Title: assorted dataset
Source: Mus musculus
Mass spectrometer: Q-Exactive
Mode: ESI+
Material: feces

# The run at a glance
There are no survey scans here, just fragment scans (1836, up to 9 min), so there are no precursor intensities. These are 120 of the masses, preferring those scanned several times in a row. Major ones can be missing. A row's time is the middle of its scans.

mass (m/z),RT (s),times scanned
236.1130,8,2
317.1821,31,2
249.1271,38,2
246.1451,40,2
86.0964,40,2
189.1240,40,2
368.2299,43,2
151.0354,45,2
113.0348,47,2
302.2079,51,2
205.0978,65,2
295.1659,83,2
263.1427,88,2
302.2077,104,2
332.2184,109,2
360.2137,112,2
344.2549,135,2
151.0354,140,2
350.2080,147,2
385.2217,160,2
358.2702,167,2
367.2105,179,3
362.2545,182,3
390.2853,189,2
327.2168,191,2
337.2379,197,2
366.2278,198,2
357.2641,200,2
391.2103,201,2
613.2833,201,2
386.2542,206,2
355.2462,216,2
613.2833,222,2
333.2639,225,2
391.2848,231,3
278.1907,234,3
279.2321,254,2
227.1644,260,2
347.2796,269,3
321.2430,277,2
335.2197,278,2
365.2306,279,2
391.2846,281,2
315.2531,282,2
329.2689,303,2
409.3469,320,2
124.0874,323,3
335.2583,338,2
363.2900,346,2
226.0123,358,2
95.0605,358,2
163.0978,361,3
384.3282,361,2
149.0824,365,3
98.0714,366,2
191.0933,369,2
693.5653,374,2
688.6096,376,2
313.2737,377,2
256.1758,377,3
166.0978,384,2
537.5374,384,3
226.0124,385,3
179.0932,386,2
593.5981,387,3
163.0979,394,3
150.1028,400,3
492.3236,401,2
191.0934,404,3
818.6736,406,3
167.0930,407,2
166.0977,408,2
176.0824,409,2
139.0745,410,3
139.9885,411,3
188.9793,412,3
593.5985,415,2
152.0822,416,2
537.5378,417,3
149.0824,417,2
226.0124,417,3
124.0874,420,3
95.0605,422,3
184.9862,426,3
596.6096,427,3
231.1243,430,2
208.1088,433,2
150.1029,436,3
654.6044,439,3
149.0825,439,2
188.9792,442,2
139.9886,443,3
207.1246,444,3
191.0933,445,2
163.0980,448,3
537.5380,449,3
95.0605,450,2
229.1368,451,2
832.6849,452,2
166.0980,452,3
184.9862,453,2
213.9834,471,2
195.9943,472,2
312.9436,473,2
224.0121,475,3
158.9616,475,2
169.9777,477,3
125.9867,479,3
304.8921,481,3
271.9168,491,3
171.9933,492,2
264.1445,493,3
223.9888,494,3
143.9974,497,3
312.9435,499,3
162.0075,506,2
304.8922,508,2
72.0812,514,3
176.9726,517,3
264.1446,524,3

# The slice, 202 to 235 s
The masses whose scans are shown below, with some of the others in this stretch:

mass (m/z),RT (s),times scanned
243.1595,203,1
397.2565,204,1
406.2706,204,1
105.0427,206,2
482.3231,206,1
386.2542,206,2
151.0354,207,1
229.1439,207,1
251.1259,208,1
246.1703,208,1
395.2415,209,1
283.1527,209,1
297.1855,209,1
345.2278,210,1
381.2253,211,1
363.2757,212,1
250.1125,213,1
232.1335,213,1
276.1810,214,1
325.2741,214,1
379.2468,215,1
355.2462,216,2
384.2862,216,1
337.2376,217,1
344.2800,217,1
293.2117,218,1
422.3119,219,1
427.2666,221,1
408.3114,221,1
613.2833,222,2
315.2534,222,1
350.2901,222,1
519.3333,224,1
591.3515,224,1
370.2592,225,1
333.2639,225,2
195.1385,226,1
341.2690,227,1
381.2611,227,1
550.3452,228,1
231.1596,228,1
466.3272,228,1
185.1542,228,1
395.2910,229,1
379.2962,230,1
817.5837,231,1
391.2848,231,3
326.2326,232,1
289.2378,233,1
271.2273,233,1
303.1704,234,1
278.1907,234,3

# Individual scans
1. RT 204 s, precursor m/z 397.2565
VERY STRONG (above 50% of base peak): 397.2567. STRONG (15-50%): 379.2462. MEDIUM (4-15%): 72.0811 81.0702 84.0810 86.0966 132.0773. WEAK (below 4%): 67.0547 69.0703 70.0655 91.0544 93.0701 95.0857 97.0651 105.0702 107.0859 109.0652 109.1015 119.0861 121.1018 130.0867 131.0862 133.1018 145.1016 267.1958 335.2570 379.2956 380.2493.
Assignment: Level 4: C18H32N6O4 | [M+H]+.
Peak assignments:
- 67.0547: C5H7+
- 69.0703: C5H9+
- 70.0655: C4H8N+
- 72.0811: C4H10N+
- 81.0702: C6H9+
- 84.0810: C5H10N+
- 86.0966: C5H12N+
- 91.0544: C7H7+
- 93.0701: C7H9+
- 95.0857: C7H11+
- 97.0651: C6H9O+
- 105.0702: C8H9+
- 107.0859: C8H11+
- 109.0652: C7H9O+
- 109.1015: C8H13+
- 119.0861: C9H11+
- 121.1018: C9H13+
- 130.0867: C6H12NO2+
- 131.0862: C10H11+
- 132.0773: C4H10N3O2+
- 133.1018: C10H13+
- 145.1016: C11H13+
- 335.2570: C17H31N6O+ (loss of CH2O3)
- 379.2462: C18H31N6O3+ (loss of H2O)
- 397.2567: C18H33N6O4+ (precursor)

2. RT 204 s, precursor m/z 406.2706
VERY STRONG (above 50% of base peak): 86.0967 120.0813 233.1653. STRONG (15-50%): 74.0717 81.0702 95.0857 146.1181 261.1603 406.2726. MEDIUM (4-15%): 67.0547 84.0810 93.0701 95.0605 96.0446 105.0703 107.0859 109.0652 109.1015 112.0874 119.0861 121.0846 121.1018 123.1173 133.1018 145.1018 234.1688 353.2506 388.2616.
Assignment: Tentative composition C22H36N3O4+.
Peak assignments:
- 67.0547: C5H7+
- 81.0702: C6H9+
- 84.0810: C5H10N+
- 86.0967: C5H12N+
- 93.0701: C7H9+
- 95.0605: C5H7N2+
- 95.0857: C7H11+
- 96.0446: C5H6NO+
- 105.0703: C8H9+
- 107.0859: C8H11+
- 109.0652: C7H9O+
- 109.1015: C8H13+
- 112.0874: C5H10N3+
- 119.0861: C9H11+
- 120.0813: C8H10N+
- 121.1018: C9H13+
- 123.1173: C9H15+
- 133.1018: C10H13+
- 145.1018: C11H13+
- 146.1181: C7H16NO2+
- 233.1653: C14H21N2O+
- 261.1603: C15H21N2O2+
- 388.2616: C22H34N3O3+ (loss of H2O)
- 406.2726: C22H36N3O4+ (precursor)

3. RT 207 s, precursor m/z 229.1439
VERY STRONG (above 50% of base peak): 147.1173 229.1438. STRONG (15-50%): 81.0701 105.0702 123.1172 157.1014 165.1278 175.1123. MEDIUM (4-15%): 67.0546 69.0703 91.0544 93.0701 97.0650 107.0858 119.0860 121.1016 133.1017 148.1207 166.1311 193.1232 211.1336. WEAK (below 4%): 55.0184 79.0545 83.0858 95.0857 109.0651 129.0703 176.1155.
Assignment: [M+H]+ of C12H20O4. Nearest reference: FA 12:2;O2; the fit is partial.
Peak assignments:
- 55.0184: C3H3O+
- 67.0546: C5H7+
- 69.0703: C5H9+
- 79.0545: C6H7+
- 81.0701: C6H9+
- 83.0858: C6H11+
- 91.0544: C7H7+
- 93.0701: C7H9+
- 95.0857: C7H11+
- 97.0650: C6H9O+
- 105.0702: C8H9+
- 107.0858: C8H11+
- 109.0651: C7H9O+
- 119.0860: C9H11+
- 121.1016: C9H13+
- 123.1172: C9H15+
- 129.0703: C10H9+
- 133.1017: C10H13+
- 147.1173: C11H15+
- 157.1014: C12H13+
- 165.1278: C11H17O+ (loss of CH2O2 + H2O)
- 175.1123: C12H15O+ (loss of 3 H2O)
- 193.1232: C12H17O2+ (loss of 2 H2O)
- 229.1438: C12H21O4+ (precursor)

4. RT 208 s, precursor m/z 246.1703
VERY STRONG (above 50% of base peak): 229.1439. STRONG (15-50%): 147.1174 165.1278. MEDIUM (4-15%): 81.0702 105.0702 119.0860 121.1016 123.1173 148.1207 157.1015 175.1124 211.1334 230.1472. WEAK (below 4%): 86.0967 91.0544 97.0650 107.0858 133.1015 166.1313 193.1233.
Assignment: Elutes with scan 3, and together they fit one molecule, C12H20O4, as [M+H]+ there and [M+NH4]+ here. That would make the ion C12H24NO4+.
Peak assignments:
- 81.0702: C6H9+
- 105.0702: C8H9+
- 119.0860: C9H11+
- 121.1016: C9H13+
- 123.1173: C9H15+
- 147.1174: C11H15+
- 157.1015: C12H13+
- 165.1278: C11H17O+
- 175.1124: C12H15O+
- 211.1334: C12H19O3+ (loss of H2O + NH3)
- 229.1439: C12H21O4+ (loss of NH3)

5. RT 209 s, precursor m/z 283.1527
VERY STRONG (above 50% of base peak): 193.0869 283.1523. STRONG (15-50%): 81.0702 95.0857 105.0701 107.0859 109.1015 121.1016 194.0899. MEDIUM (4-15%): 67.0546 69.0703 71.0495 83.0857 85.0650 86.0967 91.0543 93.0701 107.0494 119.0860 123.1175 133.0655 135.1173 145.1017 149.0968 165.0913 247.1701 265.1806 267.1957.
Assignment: Low-mass fragments fit 149.0968 C10H13O+, 145.1017 C11H13+, 135.1173 C10H15+, 123.1175 C9H15+, 121.1016 C9H13+, 119.0860 C9H11+, 109.1015 C8H13+, 107.0859 C8H11+, 107.0494 C7H7O+, 105.0701 C8H9+, 95.0857 C7H11+, 93.0701 C7H9+, 91.0543 C7H7+, 86.0967 C5H12N+, 85.0650 C5H9O+, 83.0857 C6H11+, 81.0702 C6H9+, 71.0495 C4H7O+, 69.0703 C5H9+, 67.0546 C5H7+. No confident formula. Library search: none.

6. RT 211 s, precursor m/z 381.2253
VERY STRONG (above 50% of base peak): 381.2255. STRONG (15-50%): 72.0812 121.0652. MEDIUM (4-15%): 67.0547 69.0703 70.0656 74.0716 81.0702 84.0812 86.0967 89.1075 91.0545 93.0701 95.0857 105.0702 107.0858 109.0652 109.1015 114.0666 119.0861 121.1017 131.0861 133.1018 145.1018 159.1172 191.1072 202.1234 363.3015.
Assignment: Low-mass fragments fit 159.1172 C12H15+, 145.1018 C11H13+, 133.1018 C10H13+, 131.0861 C10H11+, 121.1017 C9H13+, 121.0652 C8H9O+, 119.0861 C9H11+, 114.0666 C4H8N3O+, 109.1015 C8H13+, 109.0652 C7H9O+, 107.0858 C8H11+, 105.0702 C8H9+, 95.0857 C7H11+, 93.0701 C7H9+, 91.0545 C7H7+, 89.1075 C4H13N2+, 86.0967 C5H12N+, 84.0812 C5H10N+, 81.0702 C6H9+, 74.0716 C2H8N3+, 72.0812 C4H10N+, 70.0656 C4H8N+, 69.0703 C5H9+, 67.0547 C5H7+. Commonly read as 91.0545 (benzyl or tropylium), 86.0967 (leucine or isoleucine immonium), 84.0812 (lysine or pipecolate immonium), though other structures fit. Ranked ion formulas (unconfirmed): C17H29N6O4+ 0.24. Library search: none.

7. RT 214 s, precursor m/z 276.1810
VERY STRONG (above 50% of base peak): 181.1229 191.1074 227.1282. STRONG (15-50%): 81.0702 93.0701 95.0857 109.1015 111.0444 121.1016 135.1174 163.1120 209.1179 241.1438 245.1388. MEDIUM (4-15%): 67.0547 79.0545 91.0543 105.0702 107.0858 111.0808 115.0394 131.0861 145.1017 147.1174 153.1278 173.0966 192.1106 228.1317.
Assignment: Composition C13H26NO5+; not identified further.
Peak assignments:
- 67.0547: C5H7+
- 79.0545: C6H7+
- 81.0702: C6H9+
- 91.0543: C7H7+
- 93.0701: C7H9+
- 95.0857: C7H11+
- 105.0702: C8H9+
- 107.0858: C8H11+
- 109.1015: C8H13+
- 111.0444: C6H7O2+
- 111.0808: C7H11O+
- 115.0394: C5H7O3+
- 121.1016: C9H13+
- 131.0861: C10H11+
- 135.1174: C10H15+
- 145.1017: C11H13+
- 147.1174: C11H15+
- 153.1278: C10H17O+
- 163.1120: C11H15O+
- 173.0966: C12H13O+
- 181.1229: C11H17O2+
- 191.1074: C12H15O2+
- 209.1179: C12H17O3+
- 227.1282: C12H19O4+
- 241.1438: C13H21O4+ (loss of H2O + NH3)
- 245.1388: C12H21O5+ (loss of CH5N)

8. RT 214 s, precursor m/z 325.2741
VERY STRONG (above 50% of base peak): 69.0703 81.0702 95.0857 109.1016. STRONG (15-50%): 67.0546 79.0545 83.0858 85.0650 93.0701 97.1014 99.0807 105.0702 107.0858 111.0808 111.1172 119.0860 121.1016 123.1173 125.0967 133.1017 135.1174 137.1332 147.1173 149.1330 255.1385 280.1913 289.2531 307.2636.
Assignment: Composition C20H37O3+; not identified further.
Peak assignments:
- 67.0546: C5H7+
- 69.0703: C5H9+
- 79.0545: C6H7+
- 81.0702: C6H9+
- 83.0858: C6H11+
- 85.0650: C5H9O+
- 93.0701: C7H9+
- 95.0857: C7H11+
- 97.1014: C7H13+
- 99.0807: C6H11O+
- 105.0702: C8H9+
- 107.0858: C8H11+
- 109.1016: C8H13+
- 111.0808: C7H11O+
- 111.1172: C8H15+
- 119.0860: C9H11+
- 121.1016: C9H13+
- 123.1173: C9H15+
- 125.0967: C8H13O+
- 133.1017: C10H13+
- 135.1174: C10H15+
- 137.1332: C10H17+
- 147.1173: C11H15+
- 149.1330: C11H17+
- 289.2531: C20H33O+ (loss of 2 H2O)
- 307.2636: C20H35O2+ (loss of H2O)

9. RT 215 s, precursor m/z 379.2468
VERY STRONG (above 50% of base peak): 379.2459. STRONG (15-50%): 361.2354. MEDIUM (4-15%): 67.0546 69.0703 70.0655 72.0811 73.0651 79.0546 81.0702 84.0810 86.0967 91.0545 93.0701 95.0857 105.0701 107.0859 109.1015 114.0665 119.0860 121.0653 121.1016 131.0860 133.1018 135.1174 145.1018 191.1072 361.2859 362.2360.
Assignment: Low-mass fragments fit 145.1018 C11H13+, 135.1174 C10H15+, 133.1018 C10H13+, 131.0860 C10H11+, 121.1016 C9H13+, 121.0653 C8H9O+, 119.0860 C9H11+, 114.0665 C4H8N3O+, 109.1015 C8H13+, 107.0859 C8H11+, 105.0701 C8H9+, 95.0857 C7H11+, 93.0701 C7H9+, 91.0545 C7H7+, 86.0967 C5H12N+, 84.0810 C5H10N+, 81.0702 C6H9+, 79.0546 C6H7+, 73.0651 C4H9O+, 72.0811 C4H10N+, 70.0655 C4H8N+, 69.0703 C5H9+, 67.0546 C5H7+. Commonly read as 91.0545 (benzyl or tropylium), 86.0967 (leucine or isoleucine immonium), 84.0810 (lysine or pipecolate immonium), though other structures fit. Ranked ion formulas (unconfirmed): C18H31N6O3+ 0.35. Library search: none.

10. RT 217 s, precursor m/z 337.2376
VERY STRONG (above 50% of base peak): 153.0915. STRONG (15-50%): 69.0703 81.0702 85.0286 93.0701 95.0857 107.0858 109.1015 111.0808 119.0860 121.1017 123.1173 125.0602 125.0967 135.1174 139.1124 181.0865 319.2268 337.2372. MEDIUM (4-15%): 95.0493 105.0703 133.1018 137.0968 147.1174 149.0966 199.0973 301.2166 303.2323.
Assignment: Composition C20H33O4+; not identified further.
Peak assignments:
- 69.0703: C5H9+
- 81.0702: C6H9+
- 85.0286: C4H5O2+
- 93.0701: C7H9+
- 95.0493: C6H7O+
- 95.0857: C7H11+
- 105.0703: C8H9+
- 107.0858: C8H11+
- 109.1015: C8H13+
- 111.0808: C7H11O+
- 119.0860: C9H11+
- 121.1017: C9H13+
- 123.1173: C9H15+
- 125.0602: C7H9O2+
- 125.0967: C8H13O+
- 133.1018: C10H13+
- 135.1174: C10H15+
- 137.0968: C9H13O+
- 139.1124: C9H15O+
- 147.1174: C11H15+
- 149.0966: C10H13O+
- 153.0915: C9H13O2+
- 181.0865: C10H13O3+
- 199.0973: C10H15O4+
- 301.2166: C20H29O2+ (loss of 2 H2O)
- 319.2268: C20H31O3+ (loss of H2O)
- 337.2372: C20H33O4+ (precursor)

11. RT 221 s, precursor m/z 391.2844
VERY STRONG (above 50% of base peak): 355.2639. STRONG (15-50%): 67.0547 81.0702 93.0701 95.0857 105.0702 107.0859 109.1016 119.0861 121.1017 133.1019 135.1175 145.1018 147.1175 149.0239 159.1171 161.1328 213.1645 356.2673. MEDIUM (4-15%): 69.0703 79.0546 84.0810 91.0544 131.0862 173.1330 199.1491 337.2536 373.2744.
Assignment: Mass differences fit H2O to 373.2744, 2 H2O to 355.2639, 3 H2O to 337.2536. Low-mass fragments fit 173.1330 C13H17+, 161.1328 C12H17+, 159.1171 C12H15+, 147.1175 C11H15+, 145.1018 C11H13+, 135.1175 C10H15+, 133.1019 C10H13+, 131.0862 C10H11+, 121.1017 C9H13+, 119.0861 C9H11+, 109.1016 C8H13+, 107.0859 C8H11+, 105.0702 C8H9+, 95.0857 C7H11+, 93.0701 C7H9+, 91.0544 C7H7+, 84.0810 C5H10N+, 81.0702 C6H9+, 79.0546 C6H7+, 69.0703 C5H9+, 67.0547 C5H7+. No confident formula. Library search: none.

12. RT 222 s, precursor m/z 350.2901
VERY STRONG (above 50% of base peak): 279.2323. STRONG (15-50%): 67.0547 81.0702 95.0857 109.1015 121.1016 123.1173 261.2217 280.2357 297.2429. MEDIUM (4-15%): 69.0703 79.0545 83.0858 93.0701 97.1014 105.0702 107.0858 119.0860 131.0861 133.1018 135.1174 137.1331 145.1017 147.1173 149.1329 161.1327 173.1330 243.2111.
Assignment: Likely formula C18H36O5 ([M+NH4]+, ion C18H40NO5+).
Peak assignments:
- 67.0547: C5H7+
- 69.0703: C5H9+
- 79.0545: C6H7+
- 81.0702: C6H9+
- 83.0858: C6H11+
- 93.0701: C7H9+
- 95.0857: C7H11+
- 97.1014: C7H13+
- 105.0702: C8H9+
- 107.0858: C8H11+
- 109.1015: C8H13+
- 119.0860: C9H11+
- 121.1016: C9H13+
- 123.1173: C9H15+
- 131.0861: C10H11+
- 133.1018: C10H13+
- 135.1174: C10H15+
- 137.1331: C10H17+
- 145.1017: C11H13+
- 147.1173: C11H15+
- 149.1329: C11H17+
- 161.1327: C12H17+
- 173.1330: C13H17+
- 261.2217: C18H29O+
- 279.2323: C18H31O2+
- 297.2429: C18H33O3+ (loss of 2 H2O + NH3)
Ranked candidates for C18H36O5 [M+NH4]+:
- Isophloionolic acid, O=C(O)CCCCCCCC(O)C(O)CCCCCCCCO (0.19)
- none of these (0.81)

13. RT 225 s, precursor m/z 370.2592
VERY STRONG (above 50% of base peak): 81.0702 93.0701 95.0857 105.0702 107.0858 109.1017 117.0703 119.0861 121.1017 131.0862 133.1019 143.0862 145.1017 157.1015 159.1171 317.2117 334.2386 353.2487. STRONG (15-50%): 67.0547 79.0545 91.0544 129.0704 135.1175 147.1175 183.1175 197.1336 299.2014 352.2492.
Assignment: Composition C20H36NO5+; not identified further.
Peak assignments:
- 67.0547: C5H7+
- 79.0545: C6H7+
- 81.0702: C6H9+
- 91.0544: C7H7+
- 93.0701: C7H9+
- 95.0857: C7H11+
- 105.0702: C8H9+
- 107.0858: C8H11+
- 109.1017: C8H13+
- 117.0703: C9H9+
- 119.0861: C9H11+
- 121.1017: C9H13+
- 129.0704: C10H9+
- 131.0862: C10H11+
- 133.1019: C10H13+
- 135.1175: C10H15+
- 143.0862: C11H11+
- 145.1017: C11H13+
- 147.1175: C11H15+
- 157.1015: C12H13+
- 159.1171: C12H15+
- 183.1175: C14H15+
- 197.1336: C15H17+
- 299.2014: C20H27O2+
- 317.2117: C20H29O3+ (loss of 2 H2O + NH3)
- 334.2386: C20H32NO3+ (loss of 2 H2O)
- 352.2492: C20H34NO4+ (loss of H2O)

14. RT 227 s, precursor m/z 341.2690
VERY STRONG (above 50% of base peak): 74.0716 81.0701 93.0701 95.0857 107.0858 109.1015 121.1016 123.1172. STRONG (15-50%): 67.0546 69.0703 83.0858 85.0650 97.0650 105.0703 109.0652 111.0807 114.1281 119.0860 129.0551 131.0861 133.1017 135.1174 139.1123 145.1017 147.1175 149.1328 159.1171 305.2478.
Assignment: Composition C20H37O4+; not identified further.
Peak assignments:
- 67.0546: C5H7+
- 69.0703: C5H9+
- 81.0701: C6H9+
- 83.0858: C6H11+
- 85.0650: C5H9O+
- 93.0701: C7H9+
- 95.0857: C7H11+
- 97.0650: C6H9O+
- 105.0703: C8H9+
- 107.0858: C8H11+
- 109.0652: C7H9O+
- 109.1015: C8H13+
- 111.0807: C7H11O+
- 119.0860: C9H11+
- 121.1016: C9H13+
- 123.1172: C9H15+
- 129.0551: C6H9O3+
- 131.0861: C10H11+
- 133.1017: C10H13+
- 135.1174: C10H15+
- 139.1123: C9H15O+
- 145.1017: C11H13+
- 147.1175: C11H15+
- 149.1328: C11H17+
- 159.1171: C12H15+
- 305.2478: C20H33O2+ (loss of 2 H2O)

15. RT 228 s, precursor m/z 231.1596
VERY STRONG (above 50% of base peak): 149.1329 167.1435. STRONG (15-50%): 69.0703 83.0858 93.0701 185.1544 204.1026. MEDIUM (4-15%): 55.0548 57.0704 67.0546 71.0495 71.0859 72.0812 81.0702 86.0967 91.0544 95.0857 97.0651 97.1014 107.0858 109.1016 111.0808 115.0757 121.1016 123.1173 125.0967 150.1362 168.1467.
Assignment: Likely formula C12H22O4 ([M+H]+, ion C12H23O4+).
Peak assignments:
- 55.0548: C4H7+
- 57.0704: C4H9+
- 67.0546: C5H7+
- 69.0703: C5H9+
- 71.0495: C4H7O+
- 71.0859: C5H11+
- 81.0702: C6H9+
- 83.0858: C6H11+
- 91.0544: C7H7+
- 93.0701: C7H9+
- 95.0857: C7H11+
- 97.0651: C6H9O+
- 97.1014: C7H13+
- 107.0858: C8H11+
- 109.1016: C8H13+
- 111.0808: C7H11O+
- 115.0757: C6H11O2+
- 121.1016: C9H13+
- 123.1173: C9H15+
- 125.0967: C8H13O+
- 149.1329: C11H17+
- 167.1435: C11H19O+ (loss of CH2O2 + H2O)
- 185.1544: C11H21O2+ (loss of CH2O2)

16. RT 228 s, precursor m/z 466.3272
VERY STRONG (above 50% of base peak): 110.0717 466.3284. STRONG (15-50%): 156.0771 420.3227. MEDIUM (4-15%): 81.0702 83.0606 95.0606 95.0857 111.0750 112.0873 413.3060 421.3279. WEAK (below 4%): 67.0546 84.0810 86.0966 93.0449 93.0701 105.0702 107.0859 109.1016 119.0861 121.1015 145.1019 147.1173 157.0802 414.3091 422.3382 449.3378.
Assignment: Composition C25H44N3O5+; not identified further.
Peak assignments:
- 81.0702: C6H9+
- 83.0606: C4H7N2+
- 95.0606: C5H7N2+
- 95.0857: C7H11+
- 110.0717: C5H8N3+
- 112.0873: C5H10N3+
- 156.0771: C6H10N3O2+
- 420.3227: C24H42N3O3+ (loss of CH2O2)
- 466.3284: C25H44N3O5+ (precursor)

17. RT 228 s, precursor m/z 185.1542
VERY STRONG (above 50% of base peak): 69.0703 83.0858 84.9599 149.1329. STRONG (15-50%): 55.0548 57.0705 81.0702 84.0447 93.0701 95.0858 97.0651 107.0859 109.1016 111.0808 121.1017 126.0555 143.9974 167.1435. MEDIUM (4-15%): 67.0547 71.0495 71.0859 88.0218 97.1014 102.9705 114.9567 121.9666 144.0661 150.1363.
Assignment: Composition C11H21O2+; not identified further.
Peak assignments:
- 55.0548: C4H7+
- 57.0705: C4H9+
- 67.0547: C5H7+
- 69.0703: C5H9+
- 71.0495: C4H7O+
- 71.0859: C5H11+
- 81.0702: C6H9+
- 83.0858: C6H11+
- 93.0701: C7H9+
- 95.0858: C7H11+ (loss of C4H10O2)
- 97.0651: C6H9O+ (loss of C5H12O)
- 97.1014: C7H13+ (loss of C4H8O2)
- 107.0859: C8H11+
- 109.1016: C8H13+ (loss of C3H8O2)
- 111.0808: C7H11O+ (loss of C4H10O)
- 121.1017: C9H13+
- 149.1329: C11H17+ (loss of 2 H2O)
- 167.1435: C11H19O+ (loss of H2O)

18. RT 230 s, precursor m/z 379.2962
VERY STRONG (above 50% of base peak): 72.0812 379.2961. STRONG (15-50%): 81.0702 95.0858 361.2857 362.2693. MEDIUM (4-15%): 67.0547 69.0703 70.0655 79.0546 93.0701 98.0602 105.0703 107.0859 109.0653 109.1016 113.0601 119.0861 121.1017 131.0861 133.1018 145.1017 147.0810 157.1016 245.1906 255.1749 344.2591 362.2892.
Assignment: Likely formula C22H38N2O3 ([M+H]+, ion C22H39N2O3+).
Peak assignments:
- 67.0547: C5H7+
- 69.0703: C5H9+
- 70.0655: C4H8N+
- 72.0812: C4H10N+
- 79.0546: C6H7+
- 81.0702: C6H9+
- 93.0701: C7H9+
- 95.0858: C7H11+
- 98.0602: C5H8NO+
- 105.0703: C8H9+
- 107.0859: C8H11+
- 109.0653: C7H9O+
- 109.1016: C8H13+
- 113.0601: C6H9O2+
- 119.0861: C9H11+
- 121.1017: C9H13+
- 131.0861: C10H11+
- 133.1018: C10H13+
- 145.1017: C11H13+
- 147.0810: C10H11O+
- 157.1016: C12H13+
- 245.1906: C17H25O+
- 344.2591: C22H34NO2+ (loss of H2O + NH3)
- 361.2857: C22H37N2O2+ (loss of H2O)
- 362.2693: C22H36NO3+ (loss of NH3)
- 379.2961: C22H39N2O3+ (precursor)

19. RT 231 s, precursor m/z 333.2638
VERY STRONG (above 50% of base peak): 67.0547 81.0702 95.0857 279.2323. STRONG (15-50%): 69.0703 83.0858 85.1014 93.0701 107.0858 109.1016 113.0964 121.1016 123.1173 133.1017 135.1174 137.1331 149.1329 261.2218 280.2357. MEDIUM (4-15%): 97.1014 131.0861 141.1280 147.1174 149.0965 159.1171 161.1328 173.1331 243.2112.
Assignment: Appears at about the same time as scan 12, and together they fit one molecule, C18H36O5, as [M+NH4]+ there and [M+H]+ here. So this ion is probably C18H37O5+.
Peak assignments:
- 67.0547: C5H7+
- 69.0703: C5H9+
- 81.0702: C6H9+
- 83.0858: C6H11+
- 85.1014: C6H13+
- 93.0701: C7H9+
- 95.0857: C7H11+
- 97.1014: C7H13+
- 107.0858: C8H11+
- 109.1016: C8H13+
- 113.0964: C7H13O+
- 121.1016: C9H13+
- 123.1173: C9H15+
- 131.0861: C10H11+
- 133.1017: C10H13+
- 135.1174: C10H15+
- 137.1331: C10H17+
- 141.1280: C9H17O+
- 147.1174: C11H15+
- 149.0965: C10H13O+
- 149.1329: C11H17+
- 159.1171: C12H15+
- 161.1328: C12H17+
- 173.1331: C13H17+
- 243.2112: C18H27+
- 261.2218: C18H29O+
- 279.2323: C18H31O2+ (loss of 3 H2O)
Ranked candidates for C18H36O5 [M+H]+:
- CCCCCC(O)C(O)CC(O)CCCCCCCCC(=O)O (in silico) (0.05)
- 9,10,13-trihydroxystearic acid, CCCCCC(O)CCC(O)C(O)CCCCCCCC(=O)O (0.04)
- 9,12,13-trihydroxyoctadecanoic acid, CCCCCC(O)C(O)CCC(O)CCCCCCCC(=O)O (in silico) (0.03)
- none of these (0.88)

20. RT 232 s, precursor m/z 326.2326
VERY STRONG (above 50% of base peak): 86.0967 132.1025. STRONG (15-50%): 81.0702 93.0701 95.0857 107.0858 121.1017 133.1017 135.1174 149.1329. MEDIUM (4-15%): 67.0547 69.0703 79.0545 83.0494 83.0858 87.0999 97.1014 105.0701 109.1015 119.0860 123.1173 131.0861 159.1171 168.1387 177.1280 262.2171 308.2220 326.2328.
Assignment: Composition C18H32NO4+; not identified further. Class: Carboxylic acids and derivatives.
Peak assignments:
- 67.0547: C5H7+
- 69.0703: C5H9+
- 79.0545: C6H7+
- 81.0702: C6H9+
- 83.0494: C5H7O+
- 83.0858: C6H11+
- 86.0967: C5H12N+
- 93.0701: C7H9+
- 95.0857: C7H11+
- 97.1014: C7H13+
- 105.0701: C8H9+
- 107.0858: C8H11+
- 109.1015: C8H13+
- 119.0860: C9H11+
- 121.1017: C9H13+
- 123.1173: C9H15+
- 131.0861: C10H11+
- 132.1025: C6H14NO2+
- 133.1017: C10H13+
- 135.1174: C10H15+
- 149.1329: C11H17+
- 159.1171: C12H15+
- 168.1387: C10H18NO+
- 177.1280: C12H17O+
- 262.2171: C17H28NO+ (loss of CH2O2 + H2O)
- 308.2220: C18H30NO3+ (loss of H2O)
- 326.2328: C18H32NO4+ (precursor)
Ranked candidates for C18H31NO4 [M+H]+:
- N-<9,10-dihydrojasmonoyl>-(S)-isoleucine, CCCCCC1C(=O)CCC1CC(=O)NC(C(=O)O)C(C)CC (0.21)
- none of these (0.79)

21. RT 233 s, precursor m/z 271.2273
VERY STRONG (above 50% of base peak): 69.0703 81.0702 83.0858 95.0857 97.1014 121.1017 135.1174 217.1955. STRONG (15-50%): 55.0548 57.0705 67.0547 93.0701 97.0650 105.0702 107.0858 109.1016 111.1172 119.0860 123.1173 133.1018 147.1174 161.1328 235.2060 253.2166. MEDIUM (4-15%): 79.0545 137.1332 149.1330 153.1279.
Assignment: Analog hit: 16-hydroxypalmitic acid | O=C(O)CCCCCCCCCCCCCCCO | [M+H]+ | delta -2.0157 | -H2. That gives C16H30O3 ([M+H]+). Suggests two fewer hydrogens (one more ring or double bond). The formula is firmer than the structure.
Peak assignments:
- 55.0548: C4H7+
- 57.0705: C4H9+
- 67.0547: C5H7+
- 69.0703: C5H9+
- 79.0545: C6H7+
- 81.0702: C6H9+
- 83.0858: C6H11+
- 93.0701: C7H9+
- 95.0857: C7H11+
- 97.0650: C6H9O+
- 97.1014: C7H13+
- 105.0702: C8H9+
- 107.0858: C8H11+
- 109.1016: C8H13+
- 111.1172: C8H15+
- 119.0860: C9H11+
- 121.1017: C9H13+
- 123.1173: C9H15+
- 133.1018: C10H13+
- 135.1174: C10H15+
- 137.1332: C10H17+
- 147.1174: C11H15+
- 149.1330: C11H17+
- 153.1279: C10H17O+
- 217.1955: C16H25+ (loss of 3 H2O)
- 235.2060: C16H27O+ (loss of 2 H2O)
- 253.2166: C16H29O2+ (loss of H2O)

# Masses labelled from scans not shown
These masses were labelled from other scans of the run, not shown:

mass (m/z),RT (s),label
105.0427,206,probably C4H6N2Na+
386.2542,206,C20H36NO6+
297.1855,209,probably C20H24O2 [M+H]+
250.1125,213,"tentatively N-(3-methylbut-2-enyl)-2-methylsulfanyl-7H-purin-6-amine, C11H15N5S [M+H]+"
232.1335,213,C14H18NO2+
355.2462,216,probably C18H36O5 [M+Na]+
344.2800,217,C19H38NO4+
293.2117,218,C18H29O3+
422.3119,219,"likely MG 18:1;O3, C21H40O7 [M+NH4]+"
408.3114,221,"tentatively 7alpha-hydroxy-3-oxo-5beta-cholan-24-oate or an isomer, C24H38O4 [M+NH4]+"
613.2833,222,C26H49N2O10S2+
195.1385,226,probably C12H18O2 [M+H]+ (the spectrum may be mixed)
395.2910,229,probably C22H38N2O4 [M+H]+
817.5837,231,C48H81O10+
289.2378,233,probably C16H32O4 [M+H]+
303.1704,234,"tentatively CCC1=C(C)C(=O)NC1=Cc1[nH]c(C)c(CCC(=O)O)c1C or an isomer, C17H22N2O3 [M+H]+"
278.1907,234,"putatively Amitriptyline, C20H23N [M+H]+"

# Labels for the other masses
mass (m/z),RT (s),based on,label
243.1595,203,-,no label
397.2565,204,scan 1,probably C18H32N6O4 [M+H]+
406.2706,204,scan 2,tentatively C22H36N3O4+
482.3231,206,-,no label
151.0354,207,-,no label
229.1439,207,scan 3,"tentatively FA 12:2;O2 or an isomer, C12H20O4 [M+H]+"
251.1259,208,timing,probably [M+Na]+ of the molecule that gives 229.1439 (tentatively FA 12:2;O2 or an isomer)
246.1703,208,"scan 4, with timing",probably [M+NH4]+ of the molecule that gives 229.1439 (tentatively FA 12:2;O2 or an isomer)
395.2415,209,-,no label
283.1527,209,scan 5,no label
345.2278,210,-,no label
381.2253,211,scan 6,no label
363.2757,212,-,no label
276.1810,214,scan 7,C13H26NO5+
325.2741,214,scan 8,C20H37O3+
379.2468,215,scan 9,no label
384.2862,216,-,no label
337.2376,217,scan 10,C20H33O4+
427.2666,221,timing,probably [M+Na]+ of the molecule that gives 422.3119 (likely MG 18:1;O3)
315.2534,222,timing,probably [M+H-H2O]+ of the molecule that gives 333.2639 (C18H36O5)
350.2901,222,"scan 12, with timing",probably [M+NH4]+ of the molecule that gives 333.2639 (C18H36O5)
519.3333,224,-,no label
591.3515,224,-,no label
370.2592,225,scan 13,C20H36NO5+
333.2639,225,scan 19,probably C18H36O5 [M+H]+
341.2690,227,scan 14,C20H37O4+
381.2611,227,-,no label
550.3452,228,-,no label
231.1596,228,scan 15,probably C12H22O4 [M+H]+
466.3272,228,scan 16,C25H44N3O5+
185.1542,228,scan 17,C11H21O2+
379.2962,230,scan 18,probably C22H38N2O3 [M+H]+
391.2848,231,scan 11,no label
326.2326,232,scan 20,C18H32NO4+
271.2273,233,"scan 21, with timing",probably [M+H-H2O]+ of the molecule that gives 289.2378 (C16H32O4)

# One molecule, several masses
- At 207 s, 3 masses probably come from one molecule, tentatively FA 12:2;O2 or an isomer (C12H20O4): 229.1439 [M+H]+, 251.1259 [M+Na]+ and 246.1703 [M+NH4]+.
- At 219 s, 2 masses probably come from one molecule, likely MG 18:1;O3 (C21H40O7): 422.3119 [M+NH4]+ and 427.2666 [M+Na]+.
- At 225 s, 3 masses probably come from one molecule, C18H36O5: 333.2639 [M+H]+, 350.2901 [M+NH4]+ and 315.2534 [M+H-H2O]+.
- At 233 s, 2 masses probably come from one molecule, C16H32O4: 289.2378 [M+H]+ and 271.2273 [M+H-H2O]+.